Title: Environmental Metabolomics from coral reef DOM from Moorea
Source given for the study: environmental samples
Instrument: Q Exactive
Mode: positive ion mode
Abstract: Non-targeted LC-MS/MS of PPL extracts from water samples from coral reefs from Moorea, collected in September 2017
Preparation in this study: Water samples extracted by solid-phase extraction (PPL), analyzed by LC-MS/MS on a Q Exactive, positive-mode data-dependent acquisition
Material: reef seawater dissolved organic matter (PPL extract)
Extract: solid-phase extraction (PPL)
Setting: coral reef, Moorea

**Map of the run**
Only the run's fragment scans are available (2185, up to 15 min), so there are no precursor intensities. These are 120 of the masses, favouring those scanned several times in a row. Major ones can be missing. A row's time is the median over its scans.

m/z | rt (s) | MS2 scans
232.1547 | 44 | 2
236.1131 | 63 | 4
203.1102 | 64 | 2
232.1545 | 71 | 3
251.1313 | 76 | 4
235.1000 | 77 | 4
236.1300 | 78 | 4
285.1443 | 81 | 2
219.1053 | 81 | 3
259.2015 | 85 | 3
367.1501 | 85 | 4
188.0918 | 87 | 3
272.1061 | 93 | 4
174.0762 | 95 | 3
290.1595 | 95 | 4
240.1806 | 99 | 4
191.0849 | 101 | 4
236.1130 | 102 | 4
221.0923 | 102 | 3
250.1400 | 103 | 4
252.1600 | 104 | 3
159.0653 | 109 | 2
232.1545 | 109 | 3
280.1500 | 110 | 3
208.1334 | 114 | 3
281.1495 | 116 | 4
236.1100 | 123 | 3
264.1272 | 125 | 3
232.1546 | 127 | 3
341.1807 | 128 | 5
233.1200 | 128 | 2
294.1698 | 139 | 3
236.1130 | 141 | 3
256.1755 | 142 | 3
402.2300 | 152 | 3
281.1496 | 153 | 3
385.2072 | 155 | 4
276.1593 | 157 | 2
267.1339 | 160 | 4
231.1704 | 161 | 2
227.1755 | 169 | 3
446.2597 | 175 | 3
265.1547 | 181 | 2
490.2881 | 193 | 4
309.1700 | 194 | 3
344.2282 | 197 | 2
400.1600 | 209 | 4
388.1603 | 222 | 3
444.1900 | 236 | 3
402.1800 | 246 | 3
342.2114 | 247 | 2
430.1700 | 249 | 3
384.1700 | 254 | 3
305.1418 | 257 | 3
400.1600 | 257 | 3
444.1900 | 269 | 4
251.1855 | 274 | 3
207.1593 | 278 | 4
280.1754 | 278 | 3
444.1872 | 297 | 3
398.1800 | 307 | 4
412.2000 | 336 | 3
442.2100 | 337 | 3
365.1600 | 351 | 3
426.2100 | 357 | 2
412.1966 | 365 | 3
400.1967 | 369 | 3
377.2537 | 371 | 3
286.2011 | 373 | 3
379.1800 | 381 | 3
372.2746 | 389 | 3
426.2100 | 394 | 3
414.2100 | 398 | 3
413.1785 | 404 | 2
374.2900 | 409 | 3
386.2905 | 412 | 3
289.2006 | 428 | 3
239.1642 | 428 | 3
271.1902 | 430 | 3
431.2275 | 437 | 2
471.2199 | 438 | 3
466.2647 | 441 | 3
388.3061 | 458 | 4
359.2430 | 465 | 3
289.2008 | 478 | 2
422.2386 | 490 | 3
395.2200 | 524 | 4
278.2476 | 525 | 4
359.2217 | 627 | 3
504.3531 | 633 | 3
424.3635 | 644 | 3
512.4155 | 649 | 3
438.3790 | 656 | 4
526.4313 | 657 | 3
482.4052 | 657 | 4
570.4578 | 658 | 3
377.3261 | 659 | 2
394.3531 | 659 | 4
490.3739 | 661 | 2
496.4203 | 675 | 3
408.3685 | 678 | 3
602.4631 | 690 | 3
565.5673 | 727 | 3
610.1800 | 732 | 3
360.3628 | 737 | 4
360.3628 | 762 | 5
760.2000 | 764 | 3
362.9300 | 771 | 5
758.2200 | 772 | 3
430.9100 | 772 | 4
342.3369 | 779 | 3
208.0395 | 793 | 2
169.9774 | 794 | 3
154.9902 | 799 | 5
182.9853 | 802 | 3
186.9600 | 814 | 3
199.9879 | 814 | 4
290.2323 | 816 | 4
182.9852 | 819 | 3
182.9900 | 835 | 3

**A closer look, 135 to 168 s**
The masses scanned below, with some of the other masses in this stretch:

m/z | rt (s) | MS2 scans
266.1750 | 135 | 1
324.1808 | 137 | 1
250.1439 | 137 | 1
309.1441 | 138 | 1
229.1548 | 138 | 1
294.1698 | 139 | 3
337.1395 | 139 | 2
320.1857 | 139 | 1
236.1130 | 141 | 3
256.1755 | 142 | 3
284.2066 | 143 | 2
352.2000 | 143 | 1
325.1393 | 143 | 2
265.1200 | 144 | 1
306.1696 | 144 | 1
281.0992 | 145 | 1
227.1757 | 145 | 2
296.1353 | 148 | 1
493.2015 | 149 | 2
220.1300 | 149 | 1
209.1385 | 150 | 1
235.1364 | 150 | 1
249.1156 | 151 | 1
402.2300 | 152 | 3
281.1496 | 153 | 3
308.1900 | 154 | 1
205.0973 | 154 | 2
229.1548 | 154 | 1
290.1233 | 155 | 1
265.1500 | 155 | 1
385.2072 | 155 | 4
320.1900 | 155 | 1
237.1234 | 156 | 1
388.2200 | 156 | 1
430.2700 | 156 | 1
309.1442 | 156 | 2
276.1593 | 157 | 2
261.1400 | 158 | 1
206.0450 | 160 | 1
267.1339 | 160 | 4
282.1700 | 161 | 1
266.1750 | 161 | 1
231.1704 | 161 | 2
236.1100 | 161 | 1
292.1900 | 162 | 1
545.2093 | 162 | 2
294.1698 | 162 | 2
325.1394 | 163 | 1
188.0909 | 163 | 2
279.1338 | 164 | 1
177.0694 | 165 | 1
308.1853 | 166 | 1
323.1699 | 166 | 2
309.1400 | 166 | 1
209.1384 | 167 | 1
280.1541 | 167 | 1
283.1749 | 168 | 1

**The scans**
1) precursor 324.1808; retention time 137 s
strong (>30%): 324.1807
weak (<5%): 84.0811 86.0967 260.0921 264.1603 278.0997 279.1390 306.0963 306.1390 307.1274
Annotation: Tentative composition C17H26NO5+. Another ion of the same compound would help confirm this.

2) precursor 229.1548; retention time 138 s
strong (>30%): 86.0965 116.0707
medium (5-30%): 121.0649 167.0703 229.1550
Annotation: [M+H]+ of C11H20N2O3; a weak lead is H-Ile-Pro-OH, CCC(C)C(N)C(=O)N1CCCC1C(=O)O or something close to it. Likely class: Carboxylic acids and derivatives.
Peaks: 86.0965 C5H12N+; 116.0707 C5H10NO2+; 121.0649 C8H9O+; 229.1550 C11H21N2O3+ (precursor)
Ranked candidates for C11H20N2O3 [M+H]+: 0.18 H-Ile-Pro-OH, CCC(C)C(N)C(=O)N1CCCC1C(=O)O; 0.14 Leucylproline, CC(C)CC(N)C(=O)N1CCCC1C(=O)O; 0.68 other

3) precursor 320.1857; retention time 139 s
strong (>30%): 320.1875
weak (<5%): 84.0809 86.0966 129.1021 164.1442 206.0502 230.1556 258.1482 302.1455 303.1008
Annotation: Tentative composition C18H26NO4+. This scan alone may not settle the call.

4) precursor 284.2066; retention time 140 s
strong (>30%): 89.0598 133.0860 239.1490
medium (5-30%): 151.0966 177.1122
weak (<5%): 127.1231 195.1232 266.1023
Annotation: Tentatively 3,6,9,12,15-Pentaoxaheptadecan-1-ol, CCOCCOCCOCCOCCOCCO (C12H26O6, [M+NH4]+). Likely class: Organooxygen compounds.
Peaks: 89.0598 C4H9O2+; 133.0860 C6H13O3+; 151.0966 C6H15O4+; 195.1232 C8H19O5+; 239.1490 C10H23O6+
Ranked candidates for C12H26O6 [M+NH4]+: 0.54 3,6,9,12,15-Pentaoxaheptadecan-1-ol, CCOCCOCCOCCOCCOCCO; 0.46 other

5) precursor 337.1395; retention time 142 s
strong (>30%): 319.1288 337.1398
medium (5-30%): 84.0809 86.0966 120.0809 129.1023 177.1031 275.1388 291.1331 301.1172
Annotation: C16H21N2O6+; most likely C16H20N2O6 as [M+H]+. No structure assigned.
Peaks: 84.0809 C5H10N+; 86.0966 C5H12N+; 120.0809 C8H10N+; 129.1023 C6H13N2O+; 177.1031 C10H13N2O+; 275.1388 C15H19N2O3+; 291.1331 C15H19N2O4+; 319.1288 C16H19N2O5+; 337.1398 C16H21N2O6+ (precursor)

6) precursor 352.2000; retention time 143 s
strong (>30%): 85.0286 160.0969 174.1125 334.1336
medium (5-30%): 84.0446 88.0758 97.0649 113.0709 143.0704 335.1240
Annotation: Low-mass fragments fit 174.1125 C8H16NO3+, 160.0969 C7H14NO3+, 143.0704 C7H11O3+, 113.0709 C5H9N2O+, 97.0649 C6H9O+, 88.0758 C4H10NO+, 85.0286 C4H5O2+, 84.0446 C4H6NO+.

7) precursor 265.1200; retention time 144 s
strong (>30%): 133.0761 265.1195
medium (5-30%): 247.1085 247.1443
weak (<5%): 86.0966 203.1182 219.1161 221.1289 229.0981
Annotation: Low-mass fragments fit 133.0761 C8H9N2+. Candidate ion formulas, none certain: C14H13N6+ 0.10.

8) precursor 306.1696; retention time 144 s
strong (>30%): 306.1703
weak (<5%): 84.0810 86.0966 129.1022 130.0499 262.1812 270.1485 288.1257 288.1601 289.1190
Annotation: Tentative composition C17H24NO4+.
Peaks: 84.0810 C5H10N+; 86.0966 C5H12N+; 130.0499 C5H8NO3+; 262.1812 C16H24NO2+; 270.1485 C17H20NO2+; 288.1601 C17H22NO3+; 306.1703 C17H24NO4+ (precursor)

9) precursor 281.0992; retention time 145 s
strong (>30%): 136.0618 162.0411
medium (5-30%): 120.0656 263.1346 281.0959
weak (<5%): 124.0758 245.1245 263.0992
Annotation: Tentatively 3-hydroxy-2-(7H-purin-6-ylcarbamoylamino)butanoic acid, CC(O)C(NC(=O)Nc1ncnc2nc[nH]c12)C(=O)O (C10H12N6O4, [M+H]+).
Peaks: 120.0656 C4H10NO3+; 136.0618 C5H6N5+; 162.0411 C6H4N5O+
Ranked candidates for C10H12N6O4 [M+H]+: 0.66 3-hydroxy-2-(7H-purin-6-ylcarbamoylamino)butanoic acid, CC(O)C(NC(=O)Nc1ncnc2nc[nH]c12)C(=O)O; 0.34 other

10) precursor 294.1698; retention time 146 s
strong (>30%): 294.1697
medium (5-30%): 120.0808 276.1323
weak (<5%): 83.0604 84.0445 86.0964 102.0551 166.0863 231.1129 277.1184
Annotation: Tentative composition C16H24NO4+. This scan alone may not settle the call.
Peaks: 84.0445 C4H6NO+; 86.0964 C5H12N+; 102.0551 C4H8NO2+; 120.0808 C8H10N+; 166.0863 C9H12NO2+; 294.1697 C16H24NO4+ (precursor)

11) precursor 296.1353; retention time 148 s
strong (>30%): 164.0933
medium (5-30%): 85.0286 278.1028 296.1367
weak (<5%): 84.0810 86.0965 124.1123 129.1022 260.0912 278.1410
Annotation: C12H18N5O4+; most likely C12H17N5O4 as [M+H]+. No structure assigned. Likely class: Purine nucleosides.
Peaks: 85.0286 C4H5O2+; 164.0933 C7H10N5+; 296.1367 C12H18N5O4+ (precursor)
Ranked candidates for C12H17N5O4 [M+H]+: 0.11 N6,N6-Dimethyladenosine, CN(C)c1ncnc2c1ncn2C1OC(CO)C(O)C1O; 0.07 n6-ethyladenosine, CCNc1ncnc2c1ncn2C1OC(CO)C(O)C1O; 0.82 other

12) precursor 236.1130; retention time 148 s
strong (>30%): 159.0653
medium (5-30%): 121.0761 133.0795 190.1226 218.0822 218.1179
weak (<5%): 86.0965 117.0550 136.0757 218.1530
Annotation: Likely triacetin, CC(=O)OCC(COC(C)=O)OC(C)=O (C9H14O6, [M+NH4]+).
Peaks: 159.0653 C7H11O4+
Ranked candidates for C9H14O6 [M+NH4]+: 0.79 triacetin, CC(=O)OCC(COC(C)=O)OC(C)=O; 0.04 1,1-diacetyloxypropan-2-yl acetate, CC(=O)OC(C)C(OC(C)=O)OC(C)=O; 0.17 other

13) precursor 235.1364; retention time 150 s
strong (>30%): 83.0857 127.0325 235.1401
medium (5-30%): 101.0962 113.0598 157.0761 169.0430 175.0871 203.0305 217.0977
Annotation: Low-mass fragments fit 101.0962 C6H13O+, 83.0857 C6H11+.

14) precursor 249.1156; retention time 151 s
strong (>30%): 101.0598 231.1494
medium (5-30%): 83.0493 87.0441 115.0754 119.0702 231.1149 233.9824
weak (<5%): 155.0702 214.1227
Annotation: Low-mass fragments fit 119.0702 C5H11O3+, 115.0754 C6H11O2+, 101.0598 C5H9O2+, 87.0441 C4H7O2+, 83.0493 C5H7O+.

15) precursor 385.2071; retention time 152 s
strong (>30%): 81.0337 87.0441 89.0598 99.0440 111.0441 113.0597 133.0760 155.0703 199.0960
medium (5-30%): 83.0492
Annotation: Low-mass fragments fit 155.0703 C8H11O3+, 133.0760 C8H9N2+, 113.0597 C6H9O2+, 111.0441 C6H7O2+, 99.0440 C5H7O2+, 89.0598 C4H9O2+, 87.0441 C4H7O2+, 83.0492 C5H7O+, 81.0337 C5H5O+. Commonly read as 89.0598 (polyethylene glycol unit), though other structures fit.

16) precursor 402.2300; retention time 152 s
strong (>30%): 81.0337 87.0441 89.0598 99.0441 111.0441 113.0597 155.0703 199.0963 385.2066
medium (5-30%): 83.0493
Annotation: Low-mass fragments fit 155.0703 C8H11O3+, 113.0597 C6H9O2+, 111.0441 C6H7O2+, 99.0441 C5H7O2+, 89.0598 C4H9O2+, 87.0441 C4H7O2+, 83.0493 C5H7O+, 81.0337 C5H5O+. Commonly read as 89.0598 (polyethylene glycol unit), though other structures fit.

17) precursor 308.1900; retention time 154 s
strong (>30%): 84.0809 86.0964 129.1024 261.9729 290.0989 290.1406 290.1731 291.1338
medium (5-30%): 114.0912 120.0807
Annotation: Low-mass fragments fit 120.0807 C8H10N+, 114.0912 C6H12NO+, 86.0964 C5H12N+, 84.0809 C5H10N+. Commonly read as 120.0807 (phenylalanine immonium), 86.0964 (leucine or isoleucine immonium), 84.0809 (lysine or pipecolate immonium), though other structures fit.

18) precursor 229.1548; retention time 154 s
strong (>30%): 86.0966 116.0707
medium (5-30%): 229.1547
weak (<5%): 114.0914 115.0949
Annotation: [M+H]+ of C11H20N2O3; a weak lead is H-Ile-Pro-OH, CCC(C)C(N)C(=O)N1CCCC1C(=O)O or something close to it. Likely class: Carboxylic acids and derivatives.
Peaks: 86.0966 C5H12N+; 116.0707 C5H10NO2+; 229.1547 C11H21N2O3+ (precursor)
Ranked candidates for C11H20N2O3 [M+H]+: 0.18 H-Ile-Pro-OH, CCC(C)C(N)C(=O)N1CCCC1C(=O)O; 0.14 Leucylproline, CC(C)CC(N)C(=O)N1CCCC1C(=O)O; 0.68 other

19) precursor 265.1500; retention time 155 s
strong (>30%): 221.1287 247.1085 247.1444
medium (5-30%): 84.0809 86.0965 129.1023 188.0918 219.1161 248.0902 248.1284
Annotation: Low-mass fragments fit 129.1023 C6H13N2O+, 86.0965 C5H12N+, 84.0809 C5H10N+. Commonly read as 86.0965 (leucine or isoleucine immonium), 84.0809 (lysine or pipecolate immonium), though other structures fit.

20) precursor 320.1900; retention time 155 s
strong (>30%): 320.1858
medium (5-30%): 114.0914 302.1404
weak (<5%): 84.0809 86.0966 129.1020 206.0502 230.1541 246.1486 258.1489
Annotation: Low-mass fragments fit 114.0914 C6H12NO+, 86.0966 C5H12N+, 84.0809 C5H10N+.

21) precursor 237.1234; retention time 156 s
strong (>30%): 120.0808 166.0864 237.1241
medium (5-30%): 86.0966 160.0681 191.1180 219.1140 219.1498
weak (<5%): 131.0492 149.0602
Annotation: [M+H]+ of C12H16N2O3; a weak lead is Ala-phe, CC(N)C(=O)NC(Cc1ccccc1)C(=O)O or something close to it.
Peaks: 86.0966 C5H12N+; 120.0808 C8H10N+; 149.0602 C9H9O2+; 166.0864 C9H12NO2+; 191.1180 C11H15N2O+; 237.1241 C12H17N2O3+ (precursor)

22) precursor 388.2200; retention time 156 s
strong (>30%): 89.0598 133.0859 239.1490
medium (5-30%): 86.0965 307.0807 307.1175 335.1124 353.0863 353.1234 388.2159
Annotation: C15H34NO10+; most likely C15H30O10 as [M+NH4]+. No structure assigned.
Peaks: 89.0598 C4H9O2+; 133.0859 C6H13O3+; 239.1490 C10H23O6+; 388.2159 C15H34NO10+ (precursor)

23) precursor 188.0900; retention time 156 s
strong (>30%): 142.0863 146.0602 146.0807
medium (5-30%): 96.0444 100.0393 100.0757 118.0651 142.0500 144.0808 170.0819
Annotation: C8H14NO4+; most likely C8H13NO4 as [M+H]+. No structure assigned.
Peaks: 96.0444 C5H6NO+; 100.0393 C4H6NO2+; 100.0757 C5H10NO+; 142.0500 C6H8NO3+; 142.0863 C7H12NO2+; 146.0807 C6H12NO3+; 170.0819 C8H12NO3+

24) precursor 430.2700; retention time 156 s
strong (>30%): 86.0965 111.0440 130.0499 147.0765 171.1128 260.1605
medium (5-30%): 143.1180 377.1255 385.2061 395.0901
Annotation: Tentative composition C24H36N3O4+.
Peaks: 86.0965 C5H12N+; 111.0440 C6H7O2+; 130.0499 C5H8NO3+; 143.1180 C7H15N2O+; 147.0765 C5H11N2O3+; 171.1128 C8H15N2O2+; 260.1605 C11H22N3O4+

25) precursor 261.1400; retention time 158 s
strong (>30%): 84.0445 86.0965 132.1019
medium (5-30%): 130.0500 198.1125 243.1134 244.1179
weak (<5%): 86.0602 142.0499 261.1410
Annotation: Low-mass fragments fit 86.0965 C5H12N+, 84.0445 C4H6NO+. Commonly read as 86.0965 (leucine or isoleucine immonium), 84.0445 (glutamate or glutamine fragment), though other structures fit.

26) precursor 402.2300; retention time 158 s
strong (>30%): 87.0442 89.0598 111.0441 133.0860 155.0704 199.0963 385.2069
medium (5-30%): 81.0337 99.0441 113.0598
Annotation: Candidate ion formulas, none certain: C20H36NO5S+ 0.76. Assuming C20H36NO5S+: fragment formulas: 199.0963 C10H15O4+, 155.0704 C8H11O3+, 113.0598 C6H9O2+, 111.0441 C6H7O2+, 99.0441 C5H7O2+, 87.0442 C4H7O2+, 81.0337 C5H5O+.

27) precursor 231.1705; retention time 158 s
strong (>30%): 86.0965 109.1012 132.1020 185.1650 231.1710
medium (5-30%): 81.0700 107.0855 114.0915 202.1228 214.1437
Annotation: C11H23N2O3+; most likely C11H22N2O3 as [M+H]+. No structure assigned. Likely class: Carboxylic acids and derivatives. This scan alone may not settle the call.
Peaks: 81.0700 C6H9+; 86.0965 C5H12N+; 107.0855 C8H11+; 109.1012 C8H13+; 114.0915 C6H12NO+; 132.1020 C6H14NO2+; 185.1650 C10H21N2O+; 214.1437 C11H20NO3+; 231.1710 C11H23N2O3+ (precursor)

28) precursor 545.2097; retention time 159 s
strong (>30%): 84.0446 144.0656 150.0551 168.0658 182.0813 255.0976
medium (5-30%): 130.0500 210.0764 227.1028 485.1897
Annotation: Tentative composition C22H33N4O12+.
Peaks: 84.0446 C4H6NO+; 130.0500 C5H8NO3+; 144.0656 C6H10NO3+; 150.0551 C8H8NO2+; 168.0658 C8H10NO3+; 182.0813 C9H12NO3+; 210.0764 C10H12NO4+; 227.1028 C10H15N2O4+; 255.0976 C11H15N2O5+

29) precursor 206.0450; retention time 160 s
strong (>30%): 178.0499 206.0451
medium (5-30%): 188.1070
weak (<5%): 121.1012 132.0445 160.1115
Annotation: Tentatively xanthurenic acid, O=C(O)c1cc(O)c2cccc(O)c2n1 (C10H7NO4, [M+H]+). Likely class: Quinolines and derivatives.
Peaks: 132.0445 C8H6NO+; 178.0499 C9H8NO3+; 206.0451 C10H8NO4+ (precursor)
Ranked candidates for C10H7NO4 [M+H]+: 0.57 xanthurenic acid, O=C(O)c1cc(O)c2cccc(O)c2n1; 0.05 6-hydroxykynurenic acid, O=C(O)c1cc(=O)c2cc(O)ccc2[nH]1; 0.38 other

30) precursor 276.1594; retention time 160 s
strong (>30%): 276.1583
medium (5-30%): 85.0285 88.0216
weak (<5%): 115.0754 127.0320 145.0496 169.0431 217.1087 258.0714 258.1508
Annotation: The ion is C16H22NO3+.

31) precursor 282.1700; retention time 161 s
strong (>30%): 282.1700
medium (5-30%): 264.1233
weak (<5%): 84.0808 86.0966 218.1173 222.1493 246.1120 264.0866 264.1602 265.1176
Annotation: Tentative composition C15H24NO4+.

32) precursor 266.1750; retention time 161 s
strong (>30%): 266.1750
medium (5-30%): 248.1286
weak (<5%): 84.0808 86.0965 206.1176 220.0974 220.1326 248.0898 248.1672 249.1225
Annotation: Tentative composition C15H24NO3+.

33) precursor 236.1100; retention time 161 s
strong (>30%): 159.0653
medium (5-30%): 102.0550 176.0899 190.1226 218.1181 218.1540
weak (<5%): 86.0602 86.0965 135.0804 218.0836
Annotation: Not annotated.

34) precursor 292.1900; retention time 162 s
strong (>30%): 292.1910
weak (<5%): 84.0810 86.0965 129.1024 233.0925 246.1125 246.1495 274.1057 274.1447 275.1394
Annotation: Tentative composition C17H26NO3+. This scan alone may not settle the call.

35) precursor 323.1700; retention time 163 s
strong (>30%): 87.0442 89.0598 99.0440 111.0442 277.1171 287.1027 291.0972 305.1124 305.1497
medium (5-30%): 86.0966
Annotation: Low-mass fragments fit 111.0442 C6H7O2+, 99.0440 C5H7O2+, 89.0598 C4H9O2+, 87.0442 C4H7O2+, 86.0966 C5H12N+. Commonly read as 89.0598 (polyethylene glycol unit), 86.0966 (leucine or isoleucine immonium), though other structures fit.

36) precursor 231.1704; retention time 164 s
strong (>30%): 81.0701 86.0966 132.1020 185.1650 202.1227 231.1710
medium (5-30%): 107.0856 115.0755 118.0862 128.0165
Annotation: [M+H]+ of C11H22N2O3; a weak lead is H-Ile-Val-OH, CCC(C)C(N)C(=O)NC(C(=O)O)C(C)C or something close to it. Likely class: Carboxylic acids and derivatives.
Peaks: 81.0701 C6H9+; 86.0966 C5H12N+; 107.0856 C8H11+; 115.0755 C6H11O2+; 118.0862 C5H12NO2+; 132.1020 C6H14NO2+; 185.1650 C10H21N2O+; 231.1710 C11H23N2O3+ (precursor)

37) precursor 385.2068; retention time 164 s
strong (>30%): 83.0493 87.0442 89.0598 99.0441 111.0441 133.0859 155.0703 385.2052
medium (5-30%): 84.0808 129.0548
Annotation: Low-mass fragments fit 155.0703 C8H11O3+, 133.0859 C6H13O3+, 129.0548 C6H9O3+, 111.0441 C6H7O2+, 99.0441 C5H7O2+, 89.0598 C4H9O2+, 87.0442 C4H7O2+, 84.0808 C5H10N+, 83.0493 C5H7O+. Commonly read as 133.0859 (polyethylene glycol unit), 89.0598 (polyethylene glycol unit), 84.0808 (lysine or pipecolate immonium), though other structures fit.

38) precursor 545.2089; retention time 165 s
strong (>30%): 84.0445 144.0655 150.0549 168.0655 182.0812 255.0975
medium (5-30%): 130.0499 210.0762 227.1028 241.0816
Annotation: Tentative composition C22H33N4O12+.
Peaks: 84.0445 C4H6NO+; 130.0499 C5H8NO3+; 144.0655 C6H10NO3+; 150.0549 C8H8NO2+; 168.0655 C8H10NO3+; 182.0812 C9H12NO3+; 210.0762 C10H12NO4+; 227.1028 C10H15N2O4+; 241.0816 C10H13N2O5+; 255.0975 C11H15N2O5+

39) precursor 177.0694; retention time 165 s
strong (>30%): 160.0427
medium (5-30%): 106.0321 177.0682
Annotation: C6H13N2O2S+; most likely C6H12N2O2S as [M+H]+. No structure assigned. Likely class: Carboxylic acids and derivatives.
Peaks: 106.0321 C3H8NOS+; 160.0427 C6H10NO2S+; 177.0682 C6H13N2O2S+ (precursor)

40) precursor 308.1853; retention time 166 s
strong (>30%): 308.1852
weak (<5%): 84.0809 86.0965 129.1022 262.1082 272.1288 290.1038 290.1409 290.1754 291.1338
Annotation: Tentative composition C17H26NO4+.

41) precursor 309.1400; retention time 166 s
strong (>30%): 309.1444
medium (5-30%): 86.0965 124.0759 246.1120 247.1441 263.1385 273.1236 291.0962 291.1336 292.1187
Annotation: Likely metal adduct ion.

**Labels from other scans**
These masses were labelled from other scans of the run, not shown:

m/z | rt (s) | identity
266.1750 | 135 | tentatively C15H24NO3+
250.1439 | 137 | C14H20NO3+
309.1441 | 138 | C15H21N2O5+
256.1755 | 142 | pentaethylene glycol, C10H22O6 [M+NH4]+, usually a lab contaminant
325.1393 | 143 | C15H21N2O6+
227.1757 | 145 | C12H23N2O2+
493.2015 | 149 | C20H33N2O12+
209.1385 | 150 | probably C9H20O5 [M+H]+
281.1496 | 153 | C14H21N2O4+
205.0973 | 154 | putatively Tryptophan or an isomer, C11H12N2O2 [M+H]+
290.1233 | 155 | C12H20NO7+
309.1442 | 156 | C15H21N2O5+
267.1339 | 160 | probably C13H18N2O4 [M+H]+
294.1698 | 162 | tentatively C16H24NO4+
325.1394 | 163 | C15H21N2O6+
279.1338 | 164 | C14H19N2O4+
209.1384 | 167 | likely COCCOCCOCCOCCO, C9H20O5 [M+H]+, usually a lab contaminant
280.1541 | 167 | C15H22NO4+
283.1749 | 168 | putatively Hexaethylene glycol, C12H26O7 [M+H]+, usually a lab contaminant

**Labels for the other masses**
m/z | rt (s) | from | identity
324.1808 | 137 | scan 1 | tentatively C17H26NO5+
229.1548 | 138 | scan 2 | tentatively H-Ile-Pro-OH or an isomer, C11H20N2O3 [M+H]+
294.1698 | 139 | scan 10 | tentatively C16H24NO4+
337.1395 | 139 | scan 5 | probably C16H20N2O6 [M+H]+
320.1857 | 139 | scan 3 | tentatively C18H26NO4+
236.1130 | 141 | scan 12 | likely triacetin, C9H14O6 [M+NH4]+
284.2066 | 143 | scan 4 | tentatively 3,6,9,12,15-Pentaoxaheptadecan-1-ol, C12H26O6 [M+NH4]+, usually a lab contaminant
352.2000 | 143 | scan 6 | unknown
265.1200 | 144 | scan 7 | unknown
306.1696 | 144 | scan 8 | tentatively C17H24NO4+
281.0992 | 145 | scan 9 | tentatively 3-hydroxy-2-(7H-purin-6-ylcarbamoylamino)butanoic acid, C10H12N6O4 [M+H]+
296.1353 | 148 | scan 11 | probably C12H17N5O4 [M+H]+
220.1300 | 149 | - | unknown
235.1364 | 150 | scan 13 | unknown
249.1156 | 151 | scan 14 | unknown
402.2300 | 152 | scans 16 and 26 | unknown
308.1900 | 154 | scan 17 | unknown
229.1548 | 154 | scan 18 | tentatively H-Ile-Pro-OH or an isomer, C11H20N2O3 [M+H]+
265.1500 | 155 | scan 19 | unknown
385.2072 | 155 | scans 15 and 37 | unknown
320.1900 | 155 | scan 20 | unknown
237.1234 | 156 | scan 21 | tentatively Ala-phe or an isomer, C12H16N2O3 [M+H]+
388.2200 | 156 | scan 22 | probably C15H30O10 [M+NH4]+
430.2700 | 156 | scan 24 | tentatively C24H36N3O4+
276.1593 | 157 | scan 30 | probably C16H22NO3+
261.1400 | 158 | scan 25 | unknown
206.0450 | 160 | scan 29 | tentatively xanthurenic acid, C10H7NO4 [M+H]+
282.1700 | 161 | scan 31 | tentatively C15H24NO4+
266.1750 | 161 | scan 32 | tentatively C15H24NO3+
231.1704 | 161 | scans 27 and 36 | tentatively H-Ile-Val-OH or an isomer, C11H22N2O3 [M+H]+
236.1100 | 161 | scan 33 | unknown
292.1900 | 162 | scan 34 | tentatively C17H26NO3+
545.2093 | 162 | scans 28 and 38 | tentatively C22H33N4O12+
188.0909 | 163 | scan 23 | probably C8H13NO4 [M+H]+
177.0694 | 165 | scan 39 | probably C6H12N2O2S [M+H]+
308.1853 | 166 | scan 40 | tentatively C17H26NO4+
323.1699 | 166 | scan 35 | unknown
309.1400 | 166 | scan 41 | probably a metal adduct ion